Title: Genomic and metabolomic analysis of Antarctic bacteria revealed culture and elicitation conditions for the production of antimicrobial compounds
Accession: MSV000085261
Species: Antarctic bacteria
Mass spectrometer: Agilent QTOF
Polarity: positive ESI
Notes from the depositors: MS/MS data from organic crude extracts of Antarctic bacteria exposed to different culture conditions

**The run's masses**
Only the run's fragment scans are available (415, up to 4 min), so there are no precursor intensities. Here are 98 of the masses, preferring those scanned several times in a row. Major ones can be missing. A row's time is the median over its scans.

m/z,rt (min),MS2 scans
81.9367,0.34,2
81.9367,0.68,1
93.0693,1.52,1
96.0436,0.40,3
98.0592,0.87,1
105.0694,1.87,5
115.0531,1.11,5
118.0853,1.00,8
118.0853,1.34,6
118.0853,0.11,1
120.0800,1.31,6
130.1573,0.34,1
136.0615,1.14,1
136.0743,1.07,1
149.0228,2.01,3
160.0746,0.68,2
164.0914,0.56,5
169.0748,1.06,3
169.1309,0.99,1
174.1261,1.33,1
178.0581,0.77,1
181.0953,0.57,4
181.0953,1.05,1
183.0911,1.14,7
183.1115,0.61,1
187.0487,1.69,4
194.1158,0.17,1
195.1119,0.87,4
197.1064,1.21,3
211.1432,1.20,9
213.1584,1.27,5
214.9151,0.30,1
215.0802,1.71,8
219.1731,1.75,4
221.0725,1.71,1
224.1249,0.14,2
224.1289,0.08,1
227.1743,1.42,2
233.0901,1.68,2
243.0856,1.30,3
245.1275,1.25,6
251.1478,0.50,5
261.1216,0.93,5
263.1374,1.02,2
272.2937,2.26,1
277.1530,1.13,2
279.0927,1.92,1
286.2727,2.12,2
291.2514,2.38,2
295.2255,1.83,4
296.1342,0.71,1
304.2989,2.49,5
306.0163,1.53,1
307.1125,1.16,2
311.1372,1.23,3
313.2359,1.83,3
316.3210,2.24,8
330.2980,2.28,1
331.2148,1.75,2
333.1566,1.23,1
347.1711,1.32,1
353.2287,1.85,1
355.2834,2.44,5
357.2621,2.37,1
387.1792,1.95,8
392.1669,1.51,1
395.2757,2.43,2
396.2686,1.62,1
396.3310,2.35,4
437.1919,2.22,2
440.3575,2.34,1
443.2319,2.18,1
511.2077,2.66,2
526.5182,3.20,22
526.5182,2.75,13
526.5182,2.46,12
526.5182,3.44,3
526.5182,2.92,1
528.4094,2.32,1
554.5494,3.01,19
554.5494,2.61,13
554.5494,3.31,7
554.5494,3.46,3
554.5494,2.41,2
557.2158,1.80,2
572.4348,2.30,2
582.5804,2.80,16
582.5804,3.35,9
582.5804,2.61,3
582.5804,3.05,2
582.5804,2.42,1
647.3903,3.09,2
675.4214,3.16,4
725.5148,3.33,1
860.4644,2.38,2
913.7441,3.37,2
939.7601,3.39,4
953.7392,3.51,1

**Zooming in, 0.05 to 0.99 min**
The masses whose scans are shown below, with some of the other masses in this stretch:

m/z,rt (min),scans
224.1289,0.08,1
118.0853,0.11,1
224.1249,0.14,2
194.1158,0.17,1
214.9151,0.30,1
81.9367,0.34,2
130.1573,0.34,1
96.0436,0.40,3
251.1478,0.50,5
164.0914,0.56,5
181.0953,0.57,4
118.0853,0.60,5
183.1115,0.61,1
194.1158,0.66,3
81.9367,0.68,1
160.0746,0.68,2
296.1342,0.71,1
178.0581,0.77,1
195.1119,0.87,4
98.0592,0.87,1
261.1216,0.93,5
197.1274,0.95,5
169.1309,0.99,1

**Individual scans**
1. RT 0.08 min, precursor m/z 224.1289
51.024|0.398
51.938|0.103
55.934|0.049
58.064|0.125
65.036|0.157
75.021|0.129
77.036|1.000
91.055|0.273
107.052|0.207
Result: Ion formula C12H18NO3+; adduct and structure open. A better scan would help confirm this. Much of the strong signal is not assigned to this ion.

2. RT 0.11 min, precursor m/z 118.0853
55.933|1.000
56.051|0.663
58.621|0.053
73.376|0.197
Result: Ion formula C5H12NO2+; adduct and structure open. A better scan would help confirm this. Much of the strong signal is not assigned to this ion.

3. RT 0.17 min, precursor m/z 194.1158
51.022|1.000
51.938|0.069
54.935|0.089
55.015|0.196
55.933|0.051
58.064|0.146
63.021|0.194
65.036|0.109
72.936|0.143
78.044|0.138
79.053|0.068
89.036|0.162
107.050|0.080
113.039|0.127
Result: Best ion formula, uncertain: C11H16NO2+. Estimated probability 0.51.
Peak formulas, by exact mass:
- 51.022 C4H3+ (loss of C7H13NO2)
- 58.064 C3H8N+ (loss of C8H8O2)
- 63.021 C5H3+ (loss of C6H13NO2)
- 79.053 C6H7+ (loss of C5H9NO2)
- 107.050 C7H7O+ (loss of C4H9NO)
- 113.039 C9H5+
Possible structures for C11H15NO2 [M+H]+ (probability):
- 3,4-Methylenedioxy-N-methylamphetamine (MDMA), CNC(C)Cc1ccc2c(c1)OCO2, p=0.49
- not listed, p=0.51

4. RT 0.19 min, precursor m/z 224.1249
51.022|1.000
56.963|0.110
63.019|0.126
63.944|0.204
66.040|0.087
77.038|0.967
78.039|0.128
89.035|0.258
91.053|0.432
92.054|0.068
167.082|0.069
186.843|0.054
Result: Ion formula C12H18NO3+; adduct and structure open. A better scan would help confirm this. Estimated probability 0.94.
Peak formulas, by exact mass:
- 51.022 C4H3+ (loss of C8H15NO3)
- 77.038 C6H5+ (loss of C6H13NO3)
- 91.053 C7H7+ (loss of C5H11NO3)

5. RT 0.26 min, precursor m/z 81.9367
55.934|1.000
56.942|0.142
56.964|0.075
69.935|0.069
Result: Likely inorganic or metal-containing ion. Estimated probability 0.80.

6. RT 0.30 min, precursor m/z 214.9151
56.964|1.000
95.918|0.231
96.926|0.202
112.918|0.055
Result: Likely inorganic or metal-containing ion. Estimated probability 0.80.

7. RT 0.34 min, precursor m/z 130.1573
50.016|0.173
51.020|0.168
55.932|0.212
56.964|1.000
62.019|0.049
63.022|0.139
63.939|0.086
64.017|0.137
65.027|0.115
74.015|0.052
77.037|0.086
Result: Best ion formula, uncertain: C8H20N+. A better scan would help confirm this. Much of the strong signal is not assigned to this ion.

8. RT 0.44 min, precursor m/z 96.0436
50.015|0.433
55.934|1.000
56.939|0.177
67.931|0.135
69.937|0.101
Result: Best ion formula, uncertain: C5H6NO+. Much of the strong signal is not assigned to this ion.

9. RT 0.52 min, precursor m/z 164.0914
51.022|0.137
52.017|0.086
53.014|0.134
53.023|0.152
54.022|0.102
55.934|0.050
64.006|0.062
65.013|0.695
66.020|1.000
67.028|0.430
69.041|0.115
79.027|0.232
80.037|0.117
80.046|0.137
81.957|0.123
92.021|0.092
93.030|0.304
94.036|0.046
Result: [M+H]+ of C7H9N5, probably 6-dimethylaminopurine, CN(C)c1ncnc2nc[nH]c12. Estimated probability 0.87.
Peak formulas, by exact mass:
- 51.022 C4H3+ (loss of C3H7N5)
- 52.017 C3H2N+ (loss of C4H8N4)
- 53.014 C2HN2+ (loss of C5H9N3)
- 65.013 C3HN2+ (loss of C4H9N3)
- 67.028 C3H3N2+ (loss of C4H7N3)
Possible structures for C7H9N5 [M+H]+ (probability):
- 6-dimethylaminopurine, CN(C)c1ncnc2nc[nH]c12, p=0.87
- not listed, p=0.13

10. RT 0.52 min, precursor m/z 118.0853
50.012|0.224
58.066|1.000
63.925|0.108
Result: Ion formula C5H12NO2+; adduct and structure open. Estimated probability 0.97.
Peak formulas, by exact mass:
- 58.066 C3H8N+ (loss of C2H4O2)

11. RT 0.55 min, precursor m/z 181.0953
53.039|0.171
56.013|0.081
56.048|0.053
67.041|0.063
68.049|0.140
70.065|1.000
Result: Ion formula C9H13N2O2+; adduct and structure open. Estimated probability 0.99.
Peak formulas, by exact mass:
- 53.039 C4H5+ (loss of C5H8N2O2)
- 56.013 C2H2NO+ (loss of C7H11NO)
- 56.048 C3H6N+ (loss of C6H7NO2)
- 68.049 C4H6N+ (loss of C5H7NO2)
- 70.065 C4H8N+ (loss of C5H5NO2)

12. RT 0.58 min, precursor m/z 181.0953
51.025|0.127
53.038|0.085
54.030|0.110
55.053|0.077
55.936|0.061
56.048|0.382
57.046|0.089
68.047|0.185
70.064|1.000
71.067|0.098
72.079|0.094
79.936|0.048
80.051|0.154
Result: Ion formula C9H13N2O2+; adduct and structure open. A better scan would help confirm this. Estimated probability 0.98.
Peak formulas, by exact mass:
- 53.038 C4H5+ (loss of C5H8N2O2)
- 55.053 C4H7+ (loss of C5H6N2O2)
- 56.048 C3H6N+ (loss of C6H7NO2)
- 70.064 C4H8N+ (loss of C5H5NO2)

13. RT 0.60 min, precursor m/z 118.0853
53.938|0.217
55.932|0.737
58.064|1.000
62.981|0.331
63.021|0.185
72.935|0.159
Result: Ion formula C5H12NO2+; adduct and structure open. A better scan would help confirm this. Much of the strong signal is not assigned to this ion.

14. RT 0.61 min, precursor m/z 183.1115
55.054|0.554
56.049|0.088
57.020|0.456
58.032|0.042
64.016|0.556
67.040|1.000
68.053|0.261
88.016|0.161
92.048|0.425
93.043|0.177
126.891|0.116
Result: Best ion formula, uncertain: C9H15N2O2+. Estimated probability 0.52.
Peak formulas, by exact mass:
- 55.054 C4H7+ (loss of C5H8N2O2)
- 56.049 C3H6N+ (loss of C6H9NO2)
- 64.016 C4H2N+ (loss of C5H13NO2)
- 92.048 C6H6N+ (loss of C3H9NO2)
- 93.043 C5H5N2+ (loss of C4H10O2)
Possible structures for C9H14N2O2 [M+H]+ (probability):
- CC(=O)ON=CC1=CCCN(C)C1, p=0.12
- not listed, p=0.88

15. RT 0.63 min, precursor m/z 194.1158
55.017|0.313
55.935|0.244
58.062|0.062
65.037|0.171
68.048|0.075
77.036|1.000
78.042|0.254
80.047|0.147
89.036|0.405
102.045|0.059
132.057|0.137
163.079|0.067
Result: Best ion formula, uncertain: C11H16NO2+. Much of the strong signal is not assigned to this ion.

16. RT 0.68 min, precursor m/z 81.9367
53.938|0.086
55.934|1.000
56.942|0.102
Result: Likely inorganic or metal-containing ion. Estimated probability 0.80.

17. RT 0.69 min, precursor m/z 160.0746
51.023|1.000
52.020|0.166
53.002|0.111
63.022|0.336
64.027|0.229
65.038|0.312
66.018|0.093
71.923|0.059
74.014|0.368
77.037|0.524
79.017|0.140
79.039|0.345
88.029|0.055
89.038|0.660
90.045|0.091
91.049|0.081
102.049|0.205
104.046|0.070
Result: Ion formula C10H10NO+; adduct and structure open. Estimated probability 1.00.
Peak formulas, by exact mass:
- 51.023 C4H3+ (loss of C6H7NO)
- 53.002 C3HO+ (loss of C7H9N)
- 63.022 C5H3+ (loss of C5H7NO)
- 65.038 C5H5+ (loss of C5H5NO)
- 77.037 C6H5+ (loss of C4H5NO)
- 79.017 C5H3O+ (loss of C5H7N)
- 89.038 C7H5+ (loss of C3H5NO)

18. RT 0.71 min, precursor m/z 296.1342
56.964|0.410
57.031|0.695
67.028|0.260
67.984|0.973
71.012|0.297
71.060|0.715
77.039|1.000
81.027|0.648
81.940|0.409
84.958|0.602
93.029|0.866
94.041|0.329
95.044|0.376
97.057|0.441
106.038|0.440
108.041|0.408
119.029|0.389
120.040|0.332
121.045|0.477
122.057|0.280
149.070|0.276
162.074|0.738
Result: Tentatively N6,N6-Dimethyladenosine, CN(C)c1ncnc2c1ncn2C1OC(CO)C(O)C1O (C12H17N5O4, [M+H]+). Estimated probability 0.57.
Peak formulas, by exact mass:
- 67.028 C3H3N2+
- 71.012 C3H3O2+
- 71.060 C3H7N2+
- 77.039 C6H5+
- 94.041 C4H4N3+
- 149.070 C8H9N2O+ (loss of C4H9N3O3)
Possible structures for C12H17N5O4 [M+H]+ (probability):
- N6,N6-Dimethyladenosine, CN(C)c1ncnc2c1ncn2C1OC(CO)C(O)C1O, p=0.57
- not listed, p=0.43

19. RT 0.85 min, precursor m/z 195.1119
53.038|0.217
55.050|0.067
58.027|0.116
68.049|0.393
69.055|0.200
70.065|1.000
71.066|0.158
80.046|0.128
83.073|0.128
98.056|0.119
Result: Likely O=C1C2CCCN2C(=O)C2CCCN12 or a close isomer (C10H14N2O2, [M+H]+). Estimated probability 0.72.
Peak formulas, by exact mass:
- 53.038 C4H5+ (loss of C6H10N2O2)
- 58.027 C2H4NO+ (loss of C8H11NO)
- 68.049 C4H6N+ (loss of C6H9NO2)
- 70.065 C4H8N+ (loss of C6H7NO2)

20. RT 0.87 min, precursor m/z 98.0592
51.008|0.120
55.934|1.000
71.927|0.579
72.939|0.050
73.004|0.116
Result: Likely inorganic or metal-containing ion. Estimated probability 0.80.

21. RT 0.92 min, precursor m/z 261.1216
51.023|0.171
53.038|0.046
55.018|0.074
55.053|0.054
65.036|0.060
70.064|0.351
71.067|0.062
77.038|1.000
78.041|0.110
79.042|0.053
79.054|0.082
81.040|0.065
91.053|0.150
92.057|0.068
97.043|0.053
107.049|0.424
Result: cyclo(tyrosyl-prolyl), O=C1NC(Cc2ccc(O)cc2)C(=O)N2CCCC12 or a close isomer (C14H16N2O3, [M+H]+). Estimated probability 0.91. Class: Carboxylic acids and derivatives.
Peak formulas, by exact mass:
- 51.023 C4H3+
- 53.038 C4H5+
- 55.018 C3H3O+
- 55.053 C4H7+
- 70.064 C4H8N+ (loss of C10H9NO3)
- 77.038 C6H5+ (loss of C8H12N2O3)
- 79.054 C6H7+ (loss of C8H10N2O3)
- 91.053 C7H7+ (loss of C7H10N2O3)
- 107.049 C7H7O+ (loss of C7H10N2O2)

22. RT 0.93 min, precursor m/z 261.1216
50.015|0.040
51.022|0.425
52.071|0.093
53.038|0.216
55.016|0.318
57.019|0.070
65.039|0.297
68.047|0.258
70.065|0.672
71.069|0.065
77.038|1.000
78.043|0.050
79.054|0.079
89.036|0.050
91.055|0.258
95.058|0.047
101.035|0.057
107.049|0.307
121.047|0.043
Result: cyclo(tyrosyl-prolyl), O=C1NC(Cc2ccc(O)cc2)C(=O)N2CCCC12 or a close isomer (C14H16N2O3, [M+H]+). Estimated probability 0.90. Class: Carboxylic acids and derivatives.
Peak formulas, by exact mass:
- 51.022 C4H3+
- 53.038 C4H5+
- 55.016 C3H3O+
- 65.039 C5H5+ (loss of C9H12N2O3)
- 70.065 C4H8N+ (loss of C10H9NO3)
- 77.038 C6H5+ (loss of C8H12N2O3)
- 79.054 C6H7+ (loss of C8H10N2O3)
- 91.055 C7H7+ (loss of C7H10N2O3)
- 101.035 C3H5N2O2+ (loss of C11H12O)
- 107.049 C7H7O+ (loss of C7H10N2O2)

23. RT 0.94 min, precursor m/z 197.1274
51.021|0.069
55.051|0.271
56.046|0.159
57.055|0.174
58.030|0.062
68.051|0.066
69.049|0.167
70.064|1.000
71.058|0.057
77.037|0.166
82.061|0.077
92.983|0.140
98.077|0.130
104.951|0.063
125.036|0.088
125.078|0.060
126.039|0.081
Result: Best ion formula, uncertain: C10H17N2O2+. Estimated probability 0.64.
Peak formulas, by exact mass:
- 58.030 C2H4NO+ (loss of C8H13NO)
- 68.051 C4H6N+ (loss of C6H11NO2)
- 70.064 C4H8N+ (loss of C6H9NO2)
- 77.037 C6H5+ (loss of C4H12N2O2)
- 125.036 C5H5N2O2+ (loss of C5H12)

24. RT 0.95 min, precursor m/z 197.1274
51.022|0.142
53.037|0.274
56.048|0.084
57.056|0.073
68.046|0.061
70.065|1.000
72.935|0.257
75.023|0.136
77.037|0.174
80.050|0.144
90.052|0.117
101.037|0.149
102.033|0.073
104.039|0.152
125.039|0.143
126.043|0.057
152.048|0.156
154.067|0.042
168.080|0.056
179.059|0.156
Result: C10H17N2O2+; most likely C10H16N2O2 as [M+H]+. No structure assigned. Estimated probability 0.80.
Peak formulas, by exact mass:
- 51.022 C4H3+ (loss of C6H14N2O2)
- 53.037 C4H5+ (loss of C6H12N2O2)
- 56.048 C3H6N+ (loss of C7H11NO2)
- 70.065 C4H8N+ (loss of C6H9NO2)
- 77.037 C6H5+ (loss of C4H12N2O2)
- 80.050 C5H6N+ (loss of C5H11NO2)
- 101.037 C8H5+
- 102.033 C7H4N+

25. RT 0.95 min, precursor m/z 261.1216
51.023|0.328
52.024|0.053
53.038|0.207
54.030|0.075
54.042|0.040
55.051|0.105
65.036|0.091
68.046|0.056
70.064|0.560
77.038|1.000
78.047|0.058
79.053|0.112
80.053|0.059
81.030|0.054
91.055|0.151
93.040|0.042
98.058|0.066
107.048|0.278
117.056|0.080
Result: Likely cyclo(tyrosyl-prolyl), O=C1NC(Cc2ccc(O)cc2)C(=O)N2CCCC12 or a close isomer (C14H16N2O3, [M+H]+). Estimated probability 0.89. Class: Carboxylic acids and derivatives.
Peak formulas, by exact mass:
- 51.023 C4H3+
- 53.038 C4H5+
- 70.064 C4H8N+ (loss of C10H9NO3)
- 77.038 C6H5+ (loss of C8H12N2O3)
- 79.053 C6H7+ (loss of C8H10N2O3)
- 91.055 C7H7+ (loss of C7H10N2O3)
- 107.048 C7H7O+ (loss of C7H10N2O2)

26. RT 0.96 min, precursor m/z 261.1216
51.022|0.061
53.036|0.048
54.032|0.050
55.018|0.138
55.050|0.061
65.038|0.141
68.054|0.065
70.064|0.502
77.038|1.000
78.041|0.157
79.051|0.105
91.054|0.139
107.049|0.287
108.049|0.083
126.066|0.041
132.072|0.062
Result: cyclo(tyrosyl-prolyl), O=C1NC(Cc2ccc(O)cc2)C(=O)N2CCCC12 or a close isomer (C14H16N2O3, [M+H]+). Estimated probability 0.90. Class: Carboxylic acids and derivatives.
Peak formulas, by exact mass:
- 51.022 C4H3+
- 54.032 C3H4N+
- 55.018 C3H3O+
- 65.038 C5H5+ (loss of C9H12N2O3)
- 70.064 C4H8N+ (loss of C10H9NO3)
- 77.038 C6H5+ (loss of C8H12N2O3)
- 91.054 C7H7+ (loss of C7H10N2O3)
- 107.049 C7H7O+ (loss of C7H10N2O2)

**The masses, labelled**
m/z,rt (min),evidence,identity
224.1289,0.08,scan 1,probably C12H18NO3+ (the spectrum may be mixed)
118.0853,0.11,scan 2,probably C5H12NO2+ (the spectrum may be mixed)
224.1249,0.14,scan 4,probably C12H18NO3+
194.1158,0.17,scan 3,tentatively C11H16NO2+
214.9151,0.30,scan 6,probably an inorganic or metal-containing ion
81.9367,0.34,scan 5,probably an inorganic or metal-containing ion
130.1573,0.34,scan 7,tentatively C8H20N+ (the spectrum may be mixed)
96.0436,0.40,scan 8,tentatively C5H6NO+ (the spectrum may be mixed)
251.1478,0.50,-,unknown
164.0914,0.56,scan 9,"likely 6-dimethylaminopurine, C7H9N5 [M+H]+"
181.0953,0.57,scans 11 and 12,C9H13N2O2+
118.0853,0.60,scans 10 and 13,C5H12NO2+
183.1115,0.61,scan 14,tentatively C9H15N2O2+
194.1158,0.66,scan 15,tentatively C11H16NO2+ (the spectrum may be mixed)
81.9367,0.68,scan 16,probably an inorganic or metal-containing ion
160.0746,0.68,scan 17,C10H10NO+
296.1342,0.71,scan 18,"tentatively N6,N6-Dimethyladenosine, C12H17N5O4 [M+H]+"
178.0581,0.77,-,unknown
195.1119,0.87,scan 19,"likely O=C1C2CCCN2C(=O)C2CCCN12 or an isomer, C10H14N2O2 [M+H]+"
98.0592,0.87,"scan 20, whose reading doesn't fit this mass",unknown
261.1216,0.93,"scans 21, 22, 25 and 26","cyclo(tyrosyl-prolyl) or an isomer, C14H16N2O3 [M+H]+"
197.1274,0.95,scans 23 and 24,probably C10H16N2O2 [M+H]+
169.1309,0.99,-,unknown